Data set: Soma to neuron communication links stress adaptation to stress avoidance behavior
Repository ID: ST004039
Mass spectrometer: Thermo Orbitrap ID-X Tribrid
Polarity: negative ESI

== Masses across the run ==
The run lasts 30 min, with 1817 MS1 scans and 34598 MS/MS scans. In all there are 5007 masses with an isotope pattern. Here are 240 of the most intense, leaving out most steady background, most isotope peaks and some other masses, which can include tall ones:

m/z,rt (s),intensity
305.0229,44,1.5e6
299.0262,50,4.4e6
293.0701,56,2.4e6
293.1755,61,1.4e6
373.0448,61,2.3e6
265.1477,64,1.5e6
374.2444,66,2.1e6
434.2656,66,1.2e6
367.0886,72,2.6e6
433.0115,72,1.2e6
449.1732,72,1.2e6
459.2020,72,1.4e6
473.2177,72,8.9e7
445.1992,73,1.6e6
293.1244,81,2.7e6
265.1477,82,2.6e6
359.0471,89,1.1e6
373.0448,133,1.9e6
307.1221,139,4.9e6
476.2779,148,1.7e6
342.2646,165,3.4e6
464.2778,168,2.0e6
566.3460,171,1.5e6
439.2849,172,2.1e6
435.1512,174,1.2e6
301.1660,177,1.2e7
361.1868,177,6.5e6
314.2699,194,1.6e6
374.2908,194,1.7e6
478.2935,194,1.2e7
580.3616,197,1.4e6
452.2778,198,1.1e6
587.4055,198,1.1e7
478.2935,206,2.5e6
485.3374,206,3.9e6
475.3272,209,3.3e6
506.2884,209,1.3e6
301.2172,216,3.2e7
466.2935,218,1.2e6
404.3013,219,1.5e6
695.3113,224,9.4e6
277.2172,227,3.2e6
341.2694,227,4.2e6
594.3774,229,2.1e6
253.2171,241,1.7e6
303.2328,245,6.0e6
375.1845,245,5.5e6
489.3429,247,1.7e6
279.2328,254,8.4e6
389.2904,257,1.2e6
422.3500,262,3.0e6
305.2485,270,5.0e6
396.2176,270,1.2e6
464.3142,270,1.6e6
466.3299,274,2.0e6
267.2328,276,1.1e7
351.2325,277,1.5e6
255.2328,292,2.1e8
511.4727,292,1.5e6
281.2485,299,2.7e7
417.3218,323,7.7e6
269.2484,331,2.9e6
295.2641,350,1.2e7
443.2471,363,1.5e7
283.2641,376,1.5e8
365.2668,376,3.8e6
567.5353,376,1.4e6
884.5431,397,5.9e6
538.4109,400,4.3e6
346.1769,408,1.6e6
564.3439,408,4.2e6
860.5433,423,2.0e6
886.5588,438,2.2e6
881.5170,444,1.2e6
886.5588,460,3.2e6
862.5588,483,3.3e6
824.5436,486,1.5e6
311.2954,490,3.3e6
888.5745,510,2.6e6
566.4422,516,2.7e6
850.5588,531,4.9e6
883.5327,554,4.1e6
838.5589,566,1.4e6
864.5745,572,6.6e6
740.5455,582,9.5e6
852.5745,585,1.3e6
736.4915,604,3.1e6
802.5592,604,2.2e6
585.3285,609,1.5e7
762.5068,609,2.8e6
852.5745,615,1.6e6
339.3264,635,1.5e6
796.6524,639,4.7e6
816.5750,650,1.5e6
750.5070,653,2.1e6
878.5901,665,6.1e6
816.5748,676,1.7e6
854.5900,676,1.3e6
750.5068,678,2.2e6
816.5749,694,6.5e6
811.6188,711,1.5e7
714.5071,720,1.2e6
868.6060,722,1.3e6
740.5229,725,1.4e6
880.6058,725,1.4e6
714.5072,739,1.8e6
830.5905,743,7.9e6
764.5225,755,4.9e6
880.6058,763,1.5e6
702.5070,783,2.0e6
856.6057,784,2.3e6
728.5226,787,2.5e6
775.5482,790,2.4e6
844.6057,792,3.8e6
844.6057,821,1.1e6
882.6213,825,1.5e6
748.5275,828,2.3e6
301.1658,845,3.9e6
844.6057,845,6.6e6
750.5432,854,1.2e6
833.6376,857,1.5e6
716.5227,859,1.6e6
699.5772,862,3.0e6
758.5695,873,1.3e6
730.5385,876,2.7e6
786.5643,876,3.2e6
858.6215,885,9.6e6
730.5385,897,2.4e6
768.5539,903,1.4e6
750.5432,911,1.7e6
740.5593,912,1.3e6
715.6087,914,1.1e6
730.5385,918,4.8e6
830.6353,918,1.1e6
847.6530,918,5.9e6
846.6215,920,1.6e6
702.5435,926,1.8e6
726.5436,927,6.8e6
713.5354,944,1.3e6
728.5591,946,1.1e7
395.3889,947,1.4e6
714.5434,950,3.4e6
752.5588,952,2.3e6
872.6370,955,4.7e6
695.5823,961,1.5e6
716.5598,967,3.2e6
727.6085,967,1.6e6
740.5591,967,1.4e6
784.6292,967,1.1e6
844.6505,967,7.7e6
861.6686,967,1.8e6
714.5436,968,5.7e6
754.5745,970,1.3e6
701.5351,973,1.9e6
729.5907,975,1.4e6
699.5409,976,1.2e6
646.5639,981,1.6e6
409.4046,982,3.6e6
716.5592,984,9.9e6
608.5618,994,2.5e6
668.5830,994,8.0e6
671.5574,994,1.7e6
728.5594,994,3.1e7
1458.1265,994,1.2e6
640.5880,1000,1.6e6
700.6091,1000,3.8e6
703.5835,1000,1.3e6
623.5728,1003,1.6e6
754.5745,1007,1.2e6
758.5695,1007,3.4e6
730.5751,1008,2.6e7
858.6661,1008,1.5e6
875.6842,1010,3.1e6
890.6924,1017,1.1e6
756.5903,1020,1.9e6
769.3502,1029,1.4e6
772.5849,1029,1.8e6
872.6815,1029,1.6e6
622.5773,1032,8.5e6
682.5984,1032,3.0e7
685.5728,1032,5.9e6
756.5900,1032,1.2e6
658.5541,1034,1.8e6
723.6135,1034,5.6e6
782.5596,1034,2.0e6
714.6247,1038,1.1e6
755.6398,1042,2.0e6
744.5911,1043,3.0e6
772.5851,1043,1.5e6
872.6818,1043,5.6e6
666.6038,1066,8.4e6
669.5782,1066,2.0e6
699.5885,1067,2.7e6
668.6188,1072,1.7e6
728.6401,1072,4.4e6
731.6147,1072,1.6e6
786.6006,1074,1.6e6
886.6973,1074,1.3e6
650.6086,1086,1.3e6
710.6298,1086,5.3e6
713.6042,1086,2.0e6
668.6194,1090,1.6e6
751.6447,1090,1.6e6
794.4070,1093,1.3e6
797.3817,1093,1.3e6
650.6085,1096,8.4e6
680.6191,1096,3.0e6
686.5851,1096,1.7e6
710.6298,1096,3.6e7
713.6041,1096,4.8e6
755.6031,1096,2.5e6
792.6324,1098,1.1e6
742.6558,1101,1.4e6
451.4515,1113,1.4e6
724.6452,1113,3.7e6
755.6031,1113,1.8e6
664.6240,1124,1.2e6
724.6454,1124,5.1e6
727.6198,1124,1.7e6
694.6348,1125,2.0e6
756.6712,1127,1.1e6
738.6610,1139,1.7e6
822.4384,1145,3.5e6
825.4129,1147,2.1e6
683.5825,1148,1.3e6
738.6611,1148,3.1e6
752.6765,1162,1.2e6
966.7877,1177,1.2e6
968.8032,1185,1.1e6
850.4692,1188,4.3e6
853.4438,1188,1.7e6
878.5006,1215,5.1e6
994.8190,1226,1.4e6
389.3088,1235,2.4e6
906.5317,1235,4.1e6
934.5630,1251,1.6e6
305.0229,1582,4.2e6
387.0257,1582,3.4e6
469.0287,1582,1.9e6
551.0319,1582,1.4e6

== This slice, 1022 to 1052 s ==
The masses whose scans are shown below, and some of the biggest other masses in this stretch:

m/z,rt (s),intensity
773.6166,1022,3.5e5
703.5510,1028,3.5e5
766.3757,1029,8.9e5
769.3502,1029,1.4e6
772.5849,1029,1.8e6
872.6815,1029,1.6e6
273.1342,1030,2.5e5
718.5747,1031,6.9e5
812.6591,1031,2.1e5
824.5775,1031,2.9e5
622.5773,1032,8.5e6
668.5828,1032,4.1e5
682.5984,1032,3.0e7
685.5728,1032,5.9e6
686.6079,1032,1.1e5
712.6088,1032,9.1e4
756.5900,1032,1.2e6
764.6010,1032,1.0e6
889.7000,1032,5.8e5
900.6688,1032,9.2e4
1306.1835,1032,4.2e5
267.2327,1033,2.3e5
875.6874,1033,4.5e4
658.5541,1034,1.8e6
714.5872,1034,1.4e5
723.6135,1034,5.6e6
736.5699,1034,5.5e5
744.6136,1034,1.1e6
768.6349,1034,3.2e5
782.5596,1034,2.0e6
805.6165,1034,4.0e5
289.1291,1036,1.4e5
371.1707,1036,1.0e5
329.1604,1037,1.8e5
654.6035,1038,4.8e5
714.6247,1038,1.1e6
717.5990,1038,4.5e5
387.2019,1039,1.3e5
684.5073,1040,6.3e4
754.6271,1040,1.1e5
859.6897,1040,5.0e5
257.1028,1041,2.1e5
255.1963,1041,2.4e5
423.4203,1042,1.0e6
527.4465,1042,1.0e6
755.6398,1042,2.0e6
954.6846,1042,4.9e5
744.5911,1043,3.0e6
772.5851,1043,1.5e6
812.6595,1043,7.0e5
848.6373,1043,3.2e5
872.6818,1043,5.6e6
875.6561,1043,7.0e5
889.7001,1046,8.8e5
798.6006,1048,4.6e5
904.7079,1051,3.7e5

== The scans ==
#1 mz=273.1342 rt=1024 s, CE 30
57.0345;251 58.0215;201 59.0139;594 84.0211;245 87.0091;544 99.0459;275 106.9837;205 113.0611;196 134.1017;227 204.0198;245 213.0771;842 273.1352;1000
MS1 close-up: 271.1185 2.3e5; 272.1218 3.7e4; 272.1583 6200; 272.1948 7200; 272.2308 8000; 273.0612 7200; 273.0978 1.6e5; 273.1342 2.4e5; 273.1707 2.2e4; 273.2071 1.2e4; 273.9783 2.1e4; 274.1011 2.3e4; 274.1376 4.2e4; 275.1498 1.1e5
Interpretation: Ion formula C13H21O6-; adduct and structure open. (p = 0.99).
Peaks:
57.0345: C3H5O-
59.0139: C2H3O2-
87.0091: C3H3O3-
99.0459: C5H7O2-
113.0611: C6H9O2-
213.0771: C10H13O5- (loss of C3H8O)
273.1352: C13H21O6- (precursor)

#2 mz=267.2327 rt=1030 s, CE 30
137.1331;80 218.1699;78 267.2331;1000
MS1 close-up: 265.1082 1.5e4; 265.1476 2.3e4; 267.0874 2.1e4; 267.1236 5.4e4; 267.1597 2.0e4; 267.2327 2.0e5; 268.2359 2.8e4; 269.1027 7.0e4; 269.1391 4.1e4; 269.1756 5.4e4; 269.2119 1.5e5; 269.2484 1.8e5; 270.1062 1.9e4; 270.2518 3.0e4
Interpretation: Ion formula C17H31O2-; adduct and structure open. May be an in-source fragment. (p = 0.97).
Peaks:
137.1331: C10H17-
267.2331: C17H31O2- (precursor)

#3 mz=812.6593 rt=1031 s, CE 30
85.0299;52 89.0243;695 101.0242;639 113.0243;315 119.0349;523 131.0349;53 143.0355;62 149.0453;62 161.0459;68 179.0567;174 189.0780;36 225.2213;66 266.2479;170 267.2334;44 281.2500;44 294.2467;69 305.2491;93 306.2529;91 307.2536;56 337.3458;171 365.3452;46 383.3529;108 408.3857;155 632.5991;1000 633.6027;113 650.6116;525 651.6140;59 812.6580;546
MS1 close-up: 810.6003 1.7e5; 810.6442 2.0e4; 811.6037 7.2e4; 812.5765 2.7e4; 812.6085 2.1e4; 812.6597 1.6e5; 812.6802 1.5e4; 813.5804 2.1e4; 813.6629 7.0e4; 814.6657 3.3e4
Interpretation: Lipid HexCer 41:1;O3 (C47H91NO9, [M-H]-); chains and positions are not fixed. (p = 0.98).
Peaks:
85.0299: C4H5O2-
89.0243: C3H5O3-
101.0242: C4H5O3-
113.0243: C5H5O3-
119.0349: C4H7O4-
131.0349: C5H7O4-
143.0355: C6H7O4-
149.0453: C5H9O5-
161.0459: C6H9O5-
179.0567: C6H11O6-
267.2334: C17H31O2-
305.2491: C20H33O2-
383.3529: C24H47O3-
408.3857: C26H50NO2-
632.5991: C41H78NO3-
812.6580: C47H90NO9- (precursor)

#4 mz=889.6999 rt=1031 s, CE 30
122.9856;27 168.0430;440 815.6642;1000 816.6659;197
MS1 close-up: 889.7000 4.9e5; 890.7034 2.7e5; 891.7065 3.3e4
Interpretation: Lipid SM 42:1;O3 (C47H95N2O7P, [M+CH3COO]-); chains and positions are not fixed. (p = 0.96).
Peaks:
168.0430: C4H11NO4P-
815.6642: C46H92N2O7P- (loss of C3H6O2)

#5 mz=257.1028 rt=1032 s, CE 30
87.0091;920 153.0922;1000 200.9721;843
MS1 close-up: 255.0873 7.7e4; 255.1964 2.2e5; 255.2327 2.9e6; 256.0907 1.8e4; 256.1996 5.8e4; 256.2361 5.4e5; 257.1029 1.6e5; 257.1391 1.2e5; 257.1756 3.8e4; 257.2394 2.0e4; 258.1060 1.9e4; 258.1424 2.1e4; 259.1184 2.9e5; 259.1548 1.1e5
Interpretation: Ion formula C12H17O6-; adduct and structure open. (p = 0.98).
Peaks:
87.0091: C3H3O3-
153.0922: C9H13O2-

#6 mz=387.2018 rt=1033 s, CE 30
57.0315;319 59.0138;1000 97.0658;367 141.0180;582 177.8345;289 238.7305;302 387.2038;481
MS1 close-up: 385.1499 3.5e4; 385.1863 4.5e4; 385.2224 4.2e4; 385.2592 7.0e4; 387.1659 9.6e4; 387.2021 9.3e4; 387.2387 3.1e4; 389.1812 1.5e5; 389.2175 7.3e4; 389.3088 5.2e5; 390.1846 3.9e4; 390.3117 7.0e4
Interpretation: Ion formula C19H31O8-; adduct and structure open. A better scan would help confirm this. The spectrum may be mixed.

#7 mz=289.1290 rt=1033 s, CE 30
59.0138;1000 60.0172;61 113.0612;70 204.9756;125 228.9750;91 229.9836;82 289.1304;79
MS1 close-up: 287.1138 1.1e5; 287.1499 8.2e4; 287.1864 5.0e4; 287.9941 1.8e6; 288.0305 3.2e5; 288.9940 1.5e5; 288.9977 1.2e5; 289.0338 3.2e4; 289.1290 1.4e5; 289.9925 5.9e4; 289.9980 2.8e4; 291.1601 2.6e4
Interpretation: Tentative composition C13H21O7-. A better scan would help confirm this. (p = 0.89) The spectrum may be mixed.
Peaks:
59.0138: C2H3O2-
113.0612: C6H9O2-
289.1304: C13H21O7- (precursor)

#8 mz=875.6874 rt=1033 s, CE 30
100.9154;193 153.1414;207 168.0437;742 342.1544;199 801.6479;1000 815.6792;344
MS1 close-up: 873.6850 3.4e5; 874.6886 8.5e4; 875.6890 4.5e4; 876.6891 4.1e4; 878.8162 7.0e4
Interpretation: Tentatively the lipid SM 41:1;O3 (C46H93N2O7P, [M+CH3COO]-). A better scan would help confirm this. (p = 0.61).
Peaks:
168.0437: C4H11NO4P-
801.6479: C45H90N2O7P- (loss of C3H6O2)

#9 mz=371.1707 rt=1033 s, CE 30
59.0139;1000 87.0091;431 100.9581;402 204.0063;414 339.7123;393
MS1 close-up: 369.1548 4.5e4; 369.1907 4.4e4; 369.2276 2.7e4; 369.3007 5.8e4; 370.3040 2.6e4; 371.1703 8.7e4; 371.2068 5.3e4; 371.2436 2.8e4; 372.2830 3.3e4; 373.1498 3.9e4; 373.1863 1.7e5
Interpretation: Tentative composition C18H27O8-. (p = 0.64).
Peaks:
59.0139: C2H3O2-
87.0091: C3H3O3-

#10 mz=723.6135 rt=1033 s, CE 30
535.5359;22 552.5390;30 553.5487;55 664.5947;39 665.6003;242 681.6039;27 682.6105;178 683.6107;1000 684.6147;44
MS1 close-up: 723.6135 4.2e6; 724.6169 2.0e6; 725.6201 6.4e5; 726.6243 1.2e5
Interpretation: Ion formula C44H83O7-; adduct and structure open. A better scan would help confirm this. Some main peaks are unassigned, so the spectrum may be mixed.

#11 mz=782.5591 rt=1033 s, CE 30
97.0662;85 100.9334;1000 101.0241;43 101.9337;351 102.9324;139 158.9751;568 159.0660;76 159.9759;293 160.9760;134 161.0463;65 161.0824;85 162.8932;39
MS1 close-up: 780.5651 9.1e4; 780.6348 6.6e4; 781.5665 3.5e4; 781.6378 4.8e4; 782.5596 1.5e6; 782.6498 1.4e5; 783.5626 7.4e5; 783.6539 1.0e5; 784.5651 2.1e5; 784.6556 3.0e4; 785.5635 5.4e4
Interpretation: Formula: undetermined. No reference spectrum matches.

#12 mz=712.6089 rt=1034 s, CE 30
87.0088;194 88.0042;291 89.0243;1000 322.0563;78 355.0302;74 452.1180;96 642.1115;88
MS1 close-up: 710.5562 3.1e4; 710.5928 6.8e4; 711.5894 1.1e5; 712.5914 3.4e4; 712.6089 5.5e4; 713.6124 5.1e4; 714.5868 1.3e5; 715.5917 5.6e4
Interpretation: Formula C40H79NO5 ([M+CH3COO]-), rings plus double bonds: 2. No structure assigned.
Peaks:
87.0088: C3H3O3-
88.0042: C2H2NO3-
89.0243: C3H5O3-

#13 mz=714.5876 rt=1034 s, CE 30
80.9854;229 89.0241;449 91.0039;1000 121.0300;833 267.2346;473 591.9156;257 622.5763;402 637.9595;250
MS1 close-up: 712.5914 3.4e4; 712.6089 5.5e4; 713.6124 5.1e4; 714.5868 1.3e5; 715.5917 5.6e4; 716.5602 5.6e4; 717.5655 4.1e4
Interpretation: Ion formula C41H80NO8-; adduct and structure open. This ion alone may not settle the call. (p = 0.97).
Peaks:
89.0241: C3H5O3-
91.0039: C2H3O4-
121.0300: C7H5O2-
622.5763: C39H76NO4- (loss of C2H4O4)

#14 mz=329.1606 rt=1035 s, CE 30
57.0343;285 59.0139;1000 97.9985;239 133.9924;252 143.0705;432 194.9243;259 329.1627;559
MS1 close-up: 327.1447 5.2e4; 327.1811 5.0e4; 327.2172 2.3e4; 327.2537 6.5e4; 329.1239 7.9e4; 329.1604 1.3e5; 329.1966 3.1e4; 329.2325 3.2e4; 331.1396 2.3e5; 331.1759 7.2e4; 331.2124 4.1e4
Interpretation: Formula: undetermined. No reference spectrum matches. The spectrum may be mixed.

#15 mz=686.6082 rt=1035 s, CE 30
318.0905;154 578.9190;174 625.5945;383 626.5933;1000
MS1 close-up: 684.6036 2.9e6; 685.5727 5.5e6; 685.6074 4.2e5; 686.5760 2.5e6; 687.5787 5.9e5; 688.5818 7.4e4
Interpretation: Reads as inorganic or metal-containing ion. (p = 0.65) The spectrum may be mixed.

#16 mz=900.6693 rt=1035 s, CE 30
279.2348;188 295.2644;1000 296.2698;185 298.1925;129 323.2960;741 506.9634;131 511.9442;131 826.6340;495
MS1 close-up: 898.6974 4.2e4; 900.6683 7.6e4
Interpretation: phosphatidylcholine; PC 19:1_21:1; C48H92NO8P; [M+CH3COO]-.
Peaks:
295.2644: C19H35O2-
323.2960: C21H39O2-
826.6340: C47H89NO8P- (loss of C3H6O2)

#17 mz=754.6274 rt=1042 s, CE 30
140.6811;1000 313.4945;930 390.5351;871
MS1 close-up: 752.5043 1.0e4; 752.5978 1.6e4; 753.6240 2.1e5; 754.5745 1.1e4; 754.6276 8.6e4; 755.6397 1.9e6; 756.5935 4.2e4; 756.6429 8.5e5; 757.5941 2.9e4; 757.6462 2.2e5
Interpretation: Tentative composition C45H85O8-. What was isolated is the M+1 isotope of that ion.

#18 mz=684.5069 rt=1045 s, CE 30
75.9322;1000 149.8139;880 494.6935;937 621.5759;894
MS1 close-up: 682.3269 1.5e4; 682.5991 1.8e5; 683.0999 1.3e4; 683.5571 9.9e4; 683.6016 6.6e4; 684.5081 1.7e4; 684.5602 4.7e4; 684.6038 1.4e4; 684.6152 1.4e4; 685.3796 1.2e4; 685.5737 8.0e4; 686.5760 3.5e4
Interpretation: Reads as inorganic or metal-containing ion. (p = 0.65) The spectrum may be mixed.

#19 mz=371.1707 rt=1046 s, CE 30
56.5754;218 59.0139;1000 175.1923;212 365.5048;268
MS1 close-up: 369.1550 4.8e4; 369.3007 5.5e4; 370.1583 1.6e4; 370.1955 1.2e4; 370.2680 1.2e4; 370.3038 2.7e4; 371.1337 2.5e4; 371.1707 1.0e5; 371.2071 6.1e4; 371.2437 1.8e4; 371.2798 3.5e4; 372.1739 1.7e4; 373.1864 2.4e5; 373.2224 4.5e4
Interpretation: Ion formula C18H27O8-; adduct and structure open. A better scan would help confirm this. (p = 0.97) The spectrum may be mixed.
Peaks:
59.0139: C2H3O2-

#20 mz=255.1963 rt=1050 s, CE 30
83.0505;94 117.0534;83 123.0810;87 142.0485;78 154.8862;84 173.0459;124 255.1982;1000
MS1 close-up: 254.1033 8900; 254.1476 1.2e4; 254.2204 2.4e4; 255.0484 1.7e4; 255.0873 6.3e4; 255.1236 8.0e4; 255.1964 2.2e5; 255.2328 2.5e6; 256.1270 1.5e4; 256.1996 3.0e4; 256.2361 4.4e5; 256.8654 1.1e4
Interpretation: Tentative composition C15H27O3-. The spectrum may be mixed.

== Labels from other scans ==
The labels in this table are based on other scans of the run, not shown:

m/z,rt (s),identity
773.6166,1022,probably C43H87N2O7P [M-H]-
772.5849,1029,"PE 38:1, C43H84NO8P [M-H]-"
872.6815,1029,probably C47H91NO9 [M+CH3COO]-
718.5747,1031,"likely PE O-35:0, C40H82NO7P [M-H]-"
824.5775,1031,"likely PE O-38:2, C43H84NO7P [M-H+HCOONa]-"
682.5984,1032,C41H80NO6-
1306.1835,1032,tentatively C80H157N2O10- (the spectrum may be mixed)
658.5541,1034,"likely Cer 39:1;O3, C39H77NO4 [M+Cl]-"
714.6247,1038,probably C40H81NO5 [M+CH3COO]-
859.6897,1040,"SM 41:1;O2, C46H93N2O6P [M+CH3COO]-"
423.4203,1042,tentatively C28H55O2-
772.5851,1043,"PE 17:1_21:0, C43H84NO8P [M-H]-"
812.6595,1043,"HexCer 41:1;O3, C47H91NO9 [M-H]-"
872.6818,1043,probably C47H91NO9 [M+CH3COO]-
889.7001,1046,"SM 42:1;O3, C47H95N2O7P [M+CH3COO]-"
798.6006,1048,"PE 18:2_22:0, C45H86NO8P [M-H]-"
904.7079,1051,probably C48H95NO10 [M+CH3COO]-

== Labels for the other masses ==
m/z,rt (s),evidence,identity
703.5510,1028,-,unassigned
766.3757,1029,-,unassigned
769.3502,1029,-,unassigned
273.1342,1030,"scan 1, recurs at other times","C13H21O6- (perhaps background, or a peak's tail)"
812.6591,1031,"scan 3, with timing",probably [M-H]- of the molecule that gives 872.6815 (C47H91NO9)
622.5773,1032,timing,probably [M-H]- of the molecule that gives 658.5541 (likely Cer 39:1;O3)
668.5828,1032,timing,probably [M+HCOO]- of the molecule that gives 658.5541 (likely Cer 39:1;O3)
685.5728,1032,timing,probably [M+NO3]- of the molecule that gives 658.5541 (likely Cer 39:1;O3)
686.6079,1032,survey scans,probably an isotope peak of 682.5984
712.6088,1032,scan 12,probably C40H79NO5 [M+CH3COO]-
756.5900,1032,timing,probably [M-H]- of the molecule that gives 824.5775 (likely PE O-38:2)
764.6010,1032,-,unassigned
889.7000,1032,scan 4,"SM 42:1;O3, C47H95N2O7P [M+CH3COO]-"
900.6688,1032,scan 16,"PC 19:1_21:1, C48H92NO8P [M+CH3COO]-"
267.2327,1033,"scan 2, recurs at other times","probably C17H31O2- (perhaps background, or a peak's tail)"
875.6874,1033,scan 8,"tentatively SM 41:1;O3, C46H93N2O7P [M+CH3COO]-"
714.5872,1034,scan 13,probably C41H80NO8-
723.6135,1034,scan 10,probably C44H83O7- (the spectrum may be mixed)
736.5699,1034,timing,probably [M+CF3COO]- of the molecule that gives 658.5541 (likely Cer 39:1;O3)
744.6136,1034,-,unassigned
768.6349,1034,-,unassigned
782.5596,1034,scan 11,unassigned
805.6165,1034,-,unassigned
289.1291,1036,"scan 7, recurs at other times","tentatively C13H21O7- (the spectrum may be mixed) (perhaps background, or a peak's tail)"
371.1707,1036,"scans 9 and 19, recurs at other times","tentatively C18H27O8- (perhaps background, or a peak's tail)"
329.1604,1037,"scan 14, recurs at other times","unassigned (perhaps background, or a peak's tail)"
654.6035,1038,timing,probably [M-H]- of the molecule that gives 714.6247 (C40H81NO5)
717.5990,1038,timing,probably [M+NO3]- of the molecule that gives 714.6247 (C40H81NO5)
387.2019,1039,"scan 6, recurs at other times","probably C19H31O8- (the spectrum may be mixed) (perhaps background, or a peak's tail)"
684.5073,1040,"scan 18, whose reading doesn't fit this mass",unassigned
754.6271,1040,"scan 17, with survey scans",probably an isotope peak of 753.6241
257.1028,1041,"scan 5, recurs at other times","C12H17O6- (perhaps background, or a peak's tail)"
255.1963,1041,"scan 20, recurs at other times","tentatively C15H27O3- (the spectrum may be mixed) (perhaps background, or a peak's tail)"
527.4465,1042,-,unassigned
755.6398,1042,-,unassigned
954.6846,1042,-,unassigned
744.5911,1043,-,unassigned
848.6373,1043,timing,probably [M+Cl]- of the molecule that gives 812.6595 (HexCer 41:1;O3)
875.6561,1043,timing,probably [M+NO3]- of the molecule that gives 812.6595 (HexCer 41:1;O3)

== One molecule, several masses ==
- At 1029 s, 2 masses probably come from one molecule, C47H91NO9: 872.6815 [M+CH3COO]- and 812.6591 [M-H]-.
- At 1031 s, 2 masses probably come from one molecule, likely PE O-38:2 (C43H84NO7P): 824.5775 [M-H+HCOONa]- and 756.5900 [M-H]-.
- At 1034 s, 5 masses probably come from one molecule, likely Cer 39:1;O3 (C39H77NO4): 658.5541 [M+Cl]-, 622.5773 [M-H]-, 668.5828 [M+HCOO]-, 685.5728 [M+NO3]- and 736.5699 [M+CF3COO]-.
- At 1038 s, 3 masses probably come from one molecule, C40H81NO5: 714.6247 [M+CH3COO]-, 654.6035 [M-H]- and 717.5990 [M+NO3]-.
- At 1043 s, 3 masses probably come from one molecule, HexCer 41:1;O3 (C47H91NO9): 812.6595 [M-H]-, 848.6373 [M+Cl]- and 875.6561 [M+NO3]-.